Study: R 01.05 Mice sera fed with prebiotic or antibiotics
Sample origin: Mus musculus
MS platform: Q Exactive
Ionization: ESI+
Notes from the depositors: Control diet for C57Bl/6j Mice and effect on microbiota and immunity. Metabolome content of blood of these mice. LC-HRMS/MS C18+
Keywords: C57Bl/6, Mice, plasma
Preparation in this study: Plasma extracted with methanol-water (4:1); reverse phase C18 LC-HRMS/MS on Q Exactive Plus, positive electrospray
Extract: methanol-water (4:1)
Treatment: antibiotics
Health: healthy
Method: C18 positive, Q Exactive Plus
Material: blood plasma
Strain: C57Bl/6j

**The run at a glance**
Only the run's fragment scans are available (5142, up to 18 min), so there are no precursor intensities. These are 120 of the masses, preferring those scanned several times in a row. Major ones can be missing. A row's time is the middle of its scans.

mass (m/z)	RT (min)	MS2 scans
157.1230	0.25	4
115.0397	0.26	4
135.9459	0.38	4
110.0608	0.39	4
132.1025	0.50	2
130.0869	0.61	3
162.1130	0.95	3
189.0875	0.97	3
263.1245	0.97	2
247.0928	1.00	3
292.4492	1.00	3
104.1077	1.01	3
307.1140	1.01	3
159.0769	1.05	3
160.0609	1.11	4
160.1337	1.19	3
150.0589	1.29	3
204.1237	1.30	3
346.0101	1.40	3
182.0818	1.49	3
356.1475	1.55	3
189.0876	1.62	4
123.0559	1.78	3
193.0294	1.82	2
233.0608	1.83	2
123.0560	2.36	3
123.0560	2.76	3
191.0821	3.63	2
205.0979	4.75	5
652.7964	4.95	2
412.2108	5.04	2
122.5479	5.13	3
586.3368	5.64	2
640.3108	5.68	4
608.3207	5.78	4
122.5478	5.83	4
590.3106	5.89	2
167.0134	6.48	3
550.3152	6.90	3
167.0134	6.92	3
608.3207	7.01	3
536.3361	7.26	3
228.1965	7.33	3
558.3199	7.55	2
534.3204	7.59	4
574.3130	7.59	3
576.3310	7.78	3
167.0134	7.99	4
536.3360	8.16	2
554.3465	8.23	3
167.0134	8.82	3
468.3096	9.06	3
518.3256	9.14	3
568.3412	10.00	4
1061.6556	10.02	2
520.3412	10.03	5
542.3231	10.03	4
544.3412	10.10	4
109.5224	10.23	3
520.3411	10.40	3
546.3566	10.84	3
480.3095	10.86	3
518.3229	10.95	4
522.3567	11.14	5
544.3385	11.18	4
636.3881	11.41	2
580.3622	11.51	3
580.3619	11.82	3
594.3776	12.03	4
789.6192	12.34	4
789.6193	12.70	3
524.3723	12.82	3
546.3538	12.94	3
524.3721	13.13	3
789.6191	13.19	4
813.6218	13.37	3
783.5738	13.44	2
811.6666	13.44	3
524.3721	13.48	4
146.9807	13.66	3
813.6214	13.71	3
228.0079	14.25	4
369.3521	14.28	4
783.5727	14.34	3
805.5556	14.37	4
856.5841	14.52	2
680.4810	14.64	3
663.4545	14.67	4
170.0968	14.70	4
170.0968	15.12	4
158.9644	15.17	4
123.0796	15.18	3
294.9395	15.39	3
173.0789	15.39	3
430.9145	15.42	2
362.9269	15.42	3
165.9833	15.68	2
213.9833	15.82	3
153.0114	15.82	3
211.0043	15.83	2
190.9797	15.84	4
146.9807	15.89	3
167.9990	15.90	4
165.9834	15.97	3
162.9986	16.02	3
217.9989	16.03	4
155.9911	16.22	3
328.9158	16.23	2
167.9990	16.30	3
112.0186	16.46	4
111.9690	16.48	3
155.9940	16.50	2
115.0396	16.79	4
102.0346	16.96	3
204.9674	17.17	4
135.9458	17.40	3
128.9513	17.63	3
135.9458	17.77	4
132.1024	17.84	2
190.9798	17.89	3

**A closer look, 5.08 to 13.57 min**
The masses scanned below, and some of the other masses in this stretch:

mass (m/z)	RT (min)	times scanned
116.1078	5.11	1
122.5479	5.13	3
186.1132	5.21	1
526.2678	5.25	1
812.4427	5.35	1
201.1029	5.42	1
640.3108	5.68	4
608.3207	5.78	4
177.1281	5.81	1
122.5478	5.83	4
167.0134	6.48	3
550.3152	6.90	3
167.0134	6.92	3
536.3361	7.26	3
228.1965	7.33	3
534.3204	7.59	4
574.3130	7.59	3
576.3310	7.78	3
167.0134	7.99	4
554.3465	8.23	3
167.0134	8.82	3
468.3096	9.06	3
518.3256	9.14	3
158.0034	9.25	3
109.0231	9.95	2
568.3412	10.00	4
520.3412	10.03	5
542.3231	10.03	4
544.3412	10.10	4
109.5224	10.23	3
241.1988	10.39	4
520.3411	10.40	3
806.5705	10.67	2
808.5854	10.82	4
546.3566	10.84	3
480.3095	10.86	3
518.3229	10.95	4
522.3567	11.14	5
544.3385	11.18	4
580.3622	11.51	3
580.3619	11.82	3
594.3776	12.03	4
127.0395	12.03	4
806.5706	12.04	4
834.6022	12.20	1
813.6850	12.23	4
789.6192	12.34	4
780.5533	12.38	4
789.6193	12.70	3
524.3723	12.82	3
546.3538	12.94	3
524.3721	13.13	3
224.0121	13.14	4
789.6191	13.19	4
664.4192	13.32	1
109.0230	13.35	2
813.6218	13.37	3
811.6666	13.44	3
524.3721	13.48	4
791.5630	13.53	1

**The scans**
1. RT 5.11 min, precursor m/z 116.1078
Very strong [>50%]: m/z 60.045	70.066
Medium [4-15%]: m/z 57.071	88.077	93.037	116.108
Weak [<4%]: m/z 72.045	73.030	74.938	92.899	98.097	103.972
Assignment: Composition C6H14NO+; not identified further. Estimated probability 1.00.
Fragment ions: 57.071: C4H9+ (C2H5NO lost) | 60.045: C2H6NO+ (C4H8 lost) | 70.066: C4H8N+ (C2H6O lost) | 88.077: C4H10NO+ (C2H4 lost) | 116.108: C6H14NO+ (precursor)

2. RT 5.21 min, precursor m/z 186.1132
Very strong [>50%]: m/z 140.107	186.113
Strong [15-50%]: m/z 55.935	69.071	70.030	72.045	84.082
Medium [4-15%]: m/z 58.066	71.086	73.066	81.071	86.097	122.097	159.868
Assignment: C9H16NO3+; most likely C9H15NO3 as [M+H]+. No structure assigned. Estimated probability 0.88. Class: Carboxylic acids and derivatives.
Fragment ions: 58.066: C3H8N+ (C6H8O3 lost) | 69.071: C5H9+ (C4H7NO3 lost) | 70.030: C3H4NO+ (C6H12O2 lost) | 71.086: C5H11+ (C4H5NO3 lost) | 72.045: C3H6NO+ (C6H10O2 lost) | 73.066: C4H9O+ (C5H7NO2 lost) | 81.071: C6H9+ (C3H7NO3 lost) | 84.082: C5H10N+ (C4H6O3 lost) | 86.097: C5H12N+ (C4H4O3 lost) | 122.097: C8H12N+ (CH2O2 + H2O lost) | 140.107: C8H14NO+ (CH2O2 lost) | 186.113: C9H16NO3+ (precursor)

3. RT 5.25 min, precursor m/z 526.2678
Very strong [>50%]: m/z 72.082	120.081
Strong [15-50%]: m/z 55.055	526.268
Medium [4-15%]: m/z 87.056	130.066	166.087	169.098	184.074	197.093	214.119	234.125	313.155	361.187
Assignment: C27H36N5O6+; most likely C27H35N5O6 as [M+H]+. No structure assigned. Estimated probability 0.98. Class: Polypeptides.
Possible structures for C27H35N5O6 [M+H]+ (probability): CC(C)C(N)C(=O)NC(CC(N)=O)C(=O)NC(Cc1ccccc1)C(=O)NC(Cc1ccccc1)C(=O)O (in silico), p=0.22 | none of these, p=0.78
Fragment ions: 55.055: C4H7+ | 72.082: C4H10N+ | 87.056: C3H7N2O+ | 120.081: C8H10N+ | 130.066: C9H8N+ | 166.087: C9H12NO2+ | 169.098: C8H13N2O2+ | 197.093: C9H13N2O3+ | 214.119: C9H16N3O3+ | 234.125: C12H16N3O2+ | 526.268: C27H36N5O6+ (precursor)

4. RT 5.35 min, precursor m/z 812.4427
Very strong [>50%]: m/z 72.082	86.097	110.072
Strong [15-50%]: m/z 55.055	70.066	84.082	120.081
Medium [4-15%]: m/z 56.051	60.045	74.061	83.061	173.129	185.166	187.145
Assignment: Small ions: 120.081 C8H10N+, 110.072 C5H8N3+, 86.097 C5H12N+, 84.082 C5H10N+, 83.061 C4H7N2+, 74.061 C3H8NO+, 72.082 C4H10N+, 70.066 C4H8N+, 60.045 C2H6NO+, 56.051 C3H6N+, 55.055 C4H7+. Commonly read as 120.081 (phenylalanine immonium), 110.072 (histidine immonium), 86.097 (leucine or isoleucine immonium), though other structures fit. Formula: undetermined. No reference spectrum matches.

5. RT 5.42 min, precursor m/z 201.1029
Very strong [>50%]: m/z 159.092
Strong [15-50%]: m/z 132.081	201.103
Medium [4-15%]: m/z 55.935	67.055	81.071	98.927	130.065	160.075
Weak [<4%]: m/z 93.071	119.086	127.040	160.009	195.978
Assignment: Composition C12H13N2O+; not identified further. Estimated probability 0.99.
Fragment ions: 67.055: C5H7+ (C7H6N2O lost) | 81.071: C6H9+ (C6H4N2O lost) | 130.065: C9H8N+ (C3H5NO lost) | 132.081: C9H10N+ (C3H3NO lost) | 159.092: C10H11N2+ (C2H2O lost) | 201.103: C12H13N2O+ (precursor)

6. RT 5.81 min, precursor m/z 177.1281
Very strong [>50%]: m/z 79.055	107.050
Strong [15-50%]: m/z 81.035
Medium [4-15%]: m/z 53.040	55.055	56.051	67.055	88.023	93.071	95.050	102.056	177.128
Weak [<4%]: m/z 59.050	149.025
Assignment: Composition C12H17O+; not identified further. Estimated probability 0.95.
Possible structures for C12H16O [M+H]+ (probability): 2-octa-1,2-dienylfuran, CCCCCC=C=Cc1ccco1, p=0.39 | C#CC(=O)C=CC=CCCCCC (in silico), p=0.06 | none of these, p=0.55
Fragment ions: 53.040: C4H5+ (C8H12O lost) | 55.055: C4H7+ (C8H10O lost) | 67.055: C5H7+ (C7H10O lost) | 79.055: C6H7+ (C6H10O lost) | 81.035: C5H5O+ (C7H12 lost) | 93.071: C7H9+ (C5H8O lost) | 95.050: C6H7O+ (C6H10 lost) | 107.050: C7H7O+ (C5H10 lost) | 177.128: C12H17O+ (precursor)

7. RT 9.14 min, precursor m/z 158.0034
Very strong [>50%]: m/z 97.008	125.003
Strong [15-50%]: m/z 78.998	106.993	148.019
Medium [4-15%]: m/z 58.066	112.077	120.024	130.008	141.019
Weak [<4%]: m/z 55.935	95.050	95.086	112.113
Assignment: Mass differences fit CO to 130.008. Formula: undetermined. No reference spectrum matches.

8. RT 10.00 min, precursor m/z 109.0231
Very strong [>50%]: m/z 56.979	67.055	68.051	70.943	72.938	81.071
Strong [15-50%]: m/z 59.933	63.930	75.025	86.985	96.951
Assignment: Reads as inorganic or metal-containing ion. Estimated probability 0.65.

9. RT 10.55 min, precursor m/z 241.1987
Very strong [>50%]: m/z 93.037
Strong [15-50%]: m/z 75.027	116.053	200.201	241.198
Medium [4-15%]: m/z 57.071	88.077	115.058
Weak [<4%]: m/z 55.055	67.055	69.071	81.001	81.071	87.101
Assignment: Small ions: 57.071 C4H9+. Formula: undetermined. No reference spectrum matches.

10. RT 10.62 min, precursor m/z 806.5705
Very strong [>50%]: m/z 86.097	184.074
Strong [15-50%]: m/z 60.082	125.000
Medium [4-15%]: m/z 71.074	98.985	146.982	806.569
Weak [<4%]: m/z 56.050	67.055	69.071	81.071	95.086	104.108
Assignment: Likely the lipid PC 38:6 (C46H80NO8P, [M+H]+). Estimated probability 0.81.
Fragment ions: 60.082: C3H10N+ | 86.097: C5H12N+ | 98.985: H4O4P+ | 125.000: C2H6O4P+ | 184.074: C5H15NO4P+ | 806.569: C46H81NO8P+ (precursor)

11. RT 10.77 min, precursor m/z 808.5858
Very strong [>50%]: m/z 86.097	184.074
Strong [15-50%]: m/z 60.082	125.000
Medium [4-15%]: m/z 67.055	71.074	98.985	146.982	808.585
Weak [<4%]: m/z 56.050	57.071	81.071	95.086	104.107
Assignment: Ion formula probably C44H84NNaO8P+. Estimated probability 0.52.
Fragment ions: 60.082: C3H10N+ | 67.055: C5H7+ | 86.097: C5H12N+ | 146.982: C2H5NaO4P+ | 808.585: C44H84NNaO8P+ (precursor)

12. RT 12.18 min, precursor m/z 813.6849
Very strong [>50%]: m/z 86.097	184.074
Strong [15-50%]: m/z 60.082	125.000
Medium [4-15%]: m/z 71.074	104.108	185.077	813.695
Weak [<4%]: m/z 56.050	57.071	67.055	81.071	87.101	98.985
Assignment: [M+H]+ of SM 42:2;O2, C47H93N2O6P (rule-based lipid annotation). Only the total of carbons and double bonds is known.
Fragment ions: 60.082: C3H10N+ | 86.097: C5H12N+ | 104.108: C5H14NO+ | 125.000: C2H6O4P+ | 184.074: C5H15NO4P+ | 813.695: C47H94N2O6P+ (precursor)

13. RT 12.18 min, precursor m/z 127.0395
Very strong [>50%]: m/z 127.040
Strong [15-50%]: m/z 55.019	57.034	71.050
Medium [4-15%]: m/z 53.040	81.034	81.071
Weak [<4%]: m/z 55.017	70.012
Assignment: Ion formula probably C6H7O3+. Estimated probability 0.58.
Fragment ions: 53.040: C4H5+ (C2H2O3 lost) | 55.019: C3H3O+ (C3H4O2 lost) | 57.034: C3H5O+ (C3H2O2 lost) | 71.050: C4H7O+ (C2O2 lost) | 81.034: C5H5O+ (CH2O2 lost) | 127.040: C6H7O3+ (precursor)

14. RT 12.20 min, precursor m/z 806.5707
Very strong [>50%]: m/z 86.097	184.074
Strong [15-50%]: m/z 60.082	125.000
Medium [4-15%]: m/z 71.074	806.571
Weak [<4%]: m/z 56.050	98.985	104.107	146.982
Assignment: Lipid PC 38:6 (C46H80NO8P, [M+H]+); chains and positions are not fixed. Estimated probability 0.99.
Fragment ions: 60.082: C3H10N+ | 86.097: C5H12N+ | 125.000: C2H6O4P+ | 184.074: C5H15NO4P+ | 806.571: C46H81NO8P+ (precursor)

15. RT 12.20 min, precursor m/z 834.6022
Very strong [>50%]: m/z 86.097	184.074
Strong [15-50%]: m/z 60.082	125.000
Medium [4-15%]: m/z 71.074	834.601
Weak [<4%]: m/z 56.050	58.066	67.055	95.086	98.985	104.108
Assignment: [M+H]+ of PC 40:6, C48H84NO8P (rule-based lipid annotation).
Fragment ions: 60.082: C3H10N+ | 86.097: C5H12N+ | 125.000: C2H6O4P+ | 184.074: C5H15NO4P+ | 834.601: C48H85NO8P+ (precursor)

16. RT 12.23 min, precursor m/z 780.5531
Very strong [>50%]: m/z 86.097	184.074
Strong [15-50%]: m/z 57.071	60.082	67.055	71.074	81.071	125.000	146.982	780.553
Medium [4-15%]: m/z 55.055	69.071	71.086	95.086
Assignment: Lipid PC 34:2 (C42H80NO8P, [M+Na]+); chains and positions are not fixed. Another ion of the same compound would help confirm this. Estimated probability 0.92.
Fragment ions: 55.055: C4H7+ | 57.071: C4H9+ | 60.082: C3H10N+ | 67.055: C5H7+ | 69.071: C5H9+ | 71.086: C5H11+ | 81.071: C6H9+ | 86.097: C5H12N+ | 95.086: C7H11+ | 146.982: C2H5NaO4P+ | 780.553: C42H80NNaO8P+ (precursor)

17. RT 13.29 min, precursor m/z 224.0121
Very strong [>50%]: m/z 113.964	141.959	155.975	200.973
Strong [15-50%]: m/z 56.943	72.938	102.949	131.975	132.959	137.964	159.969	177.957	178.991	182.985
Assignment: Reads as inorganic or metal-containing ion. Estimated probability 0.80.

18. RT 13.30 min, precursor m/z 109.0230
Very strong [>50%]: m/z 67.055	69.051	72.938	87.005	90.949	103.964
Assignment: Reads as inorganic or metal-containing ion. A better scan would help confirm this. Estimated probability 0.78.

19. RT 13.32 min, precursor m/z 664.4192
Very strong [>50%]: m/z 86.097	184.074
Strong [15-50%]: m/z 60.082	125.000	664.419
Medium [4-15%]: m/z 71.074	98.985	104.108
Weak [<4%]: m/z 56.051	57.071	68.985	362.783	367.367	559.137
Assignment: Ion formula probably C33H63NO10P+.
Fragment ions: 60.082: C3H10N+ | 86.097: C5H12N+ | 98.985: H4O4P+ | 104.108: C5H14NO+ | 125.000: C2H6O4P+ | 184.074: C5H15NO4P+ | 664.419: C33H63NO10P+ (precursor)

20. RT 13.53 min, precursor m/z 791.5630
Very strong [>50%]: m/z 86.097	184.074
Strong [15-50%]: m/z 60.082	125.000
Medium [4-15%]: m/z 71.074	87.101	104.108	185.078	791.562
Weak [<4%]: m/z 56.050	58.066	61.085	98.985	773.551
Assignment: Small ions: 104.108 C5H14NO+, 86.097 C5H12N+, 60.082 C3H10N+. Formula: undetermined. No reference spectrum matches.

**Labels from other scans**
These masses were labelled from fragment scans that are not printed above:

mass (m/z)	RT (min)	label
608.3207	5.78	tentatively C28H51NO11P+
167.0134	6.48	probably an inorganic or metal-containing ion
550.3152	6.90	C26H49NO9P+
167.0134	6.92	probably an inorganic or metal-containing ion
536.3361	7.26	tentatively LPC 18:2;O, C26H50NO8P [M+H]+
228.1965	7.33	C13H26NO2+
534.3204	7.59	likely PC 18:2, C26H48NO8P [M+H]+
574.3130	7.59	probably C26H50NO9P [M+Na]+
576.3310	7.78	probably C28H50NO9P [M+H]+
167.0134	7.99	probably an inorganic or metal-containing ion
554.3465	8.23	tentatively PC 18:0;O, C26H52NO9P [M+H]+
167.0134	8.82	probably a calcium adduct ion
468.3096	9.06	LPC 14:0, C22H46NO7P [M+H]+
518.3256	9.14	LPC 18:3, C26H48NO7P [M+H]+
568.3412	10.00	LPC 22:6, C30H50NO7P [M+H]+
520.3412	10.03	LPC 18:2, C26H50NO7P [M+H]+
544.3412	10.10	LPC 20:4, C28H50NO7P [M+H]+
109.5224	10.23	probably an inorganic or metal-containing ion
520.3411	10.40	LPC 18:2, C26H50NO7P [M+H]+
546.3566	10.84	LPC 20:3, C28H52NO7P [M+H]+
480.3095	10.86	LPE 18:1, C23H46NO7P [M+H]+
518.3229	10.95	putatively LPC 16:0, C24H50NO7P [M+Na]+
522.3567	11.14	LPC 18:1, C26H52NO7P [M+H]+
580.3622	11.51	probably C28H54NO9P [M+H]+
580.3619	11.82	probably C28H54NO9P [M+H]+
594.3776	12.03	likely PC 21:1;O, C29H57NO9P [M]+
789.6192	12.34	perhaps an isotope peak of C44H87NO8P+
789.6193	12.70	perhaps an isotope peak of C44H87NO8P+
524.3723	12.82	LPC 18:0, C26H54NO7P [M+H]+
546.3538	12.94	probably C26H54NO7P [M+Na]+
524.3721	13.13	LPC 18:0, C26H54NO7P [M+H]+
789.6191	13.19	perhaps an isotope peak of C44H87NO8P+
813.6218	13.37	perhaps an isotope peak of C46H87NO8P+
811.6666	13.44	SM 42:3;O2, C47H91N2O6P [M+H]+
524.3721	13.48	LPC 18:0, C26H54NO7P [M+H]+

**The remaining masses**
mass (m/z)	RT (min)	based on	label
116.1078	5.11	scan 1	C6H14NO+
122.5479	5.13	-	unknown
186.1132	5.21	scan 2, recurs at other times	probably C9H15NO3 [M+H]+ (perhaps background, or a peak's tail)
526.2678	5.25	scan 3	probably C27H35N5O6 [M+H]+
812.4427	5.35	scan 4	unknown
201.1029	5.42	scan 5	C12H13N2O+
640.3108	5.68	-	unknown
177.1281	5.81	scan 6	C12H17O+
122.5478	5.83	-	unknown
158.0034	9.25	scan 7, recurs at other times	unknown (perhaps background, or a peak's tail)
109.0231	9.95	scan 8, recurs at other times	probably an inorganic or metal-containing ion (perhaps background, or a peak's tail)
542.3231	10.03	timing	probably [M+Na]+ of the molecule that gives 520.3412 (LPC 18:2)
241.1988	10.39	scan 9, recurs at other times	unknown (perhaps background, or a peak's tail)
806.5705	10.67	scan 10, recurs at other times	likely PC 38:6, C46H80NO8P [M+H]+ (perhaps background, or a peak's tail)
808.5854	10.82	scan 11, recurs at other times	tentatively C44H84NNaO8P+ (perhaps background, or a peak's tail)
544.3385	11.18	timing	probably [M+Na]+ of the molecule that gives 522.3567 (LPC 18:1)
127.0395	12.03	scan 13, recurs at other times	tentatively C6H7O3+ (perhaps background, or a peak's tail)
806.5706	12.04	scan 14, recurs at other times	PC 38:6, C46H80NO8P [M+H]+ (perhaps background, or a peak's tail)
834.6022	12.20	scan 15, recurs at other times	PC 40:6, C48H84NO8P [M+H]+ (perhaps background, or a peak's tail)
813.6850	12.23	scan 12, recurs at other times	SM 42:2;O2, C47H93N2O6P [M+H]+ (perhaps background, or a peak's tail)
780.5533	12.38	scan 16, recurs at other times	likely PC 34:2, C42H80NO8P [M+Na]+ (perhaps background, or a peak's tail)
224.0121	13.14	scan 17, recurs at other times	probably an inorganic or metal-containing ion (perhaps background, or a peak's tail)
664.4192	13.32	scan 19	tentatively C33H63NO10P+
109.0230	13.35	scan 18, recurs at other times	probably an inorganic or metal-containing ion (perhaps background, or a peak's tail)
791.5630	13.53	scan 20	unknown

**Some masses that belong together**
- At 10.03 min, 2 masses probably come from one molecule, LPC 18:2 (C26H50NO7P): 520.3412 [M+H]+ and 542.3231 [M+Na]+.
- At 11.14 min, 2 masses probably come from one molecule, LPC 18:1 (C26H52NO7P): 522.3567 [M+H]+ and 544.3385 [M+Na]+.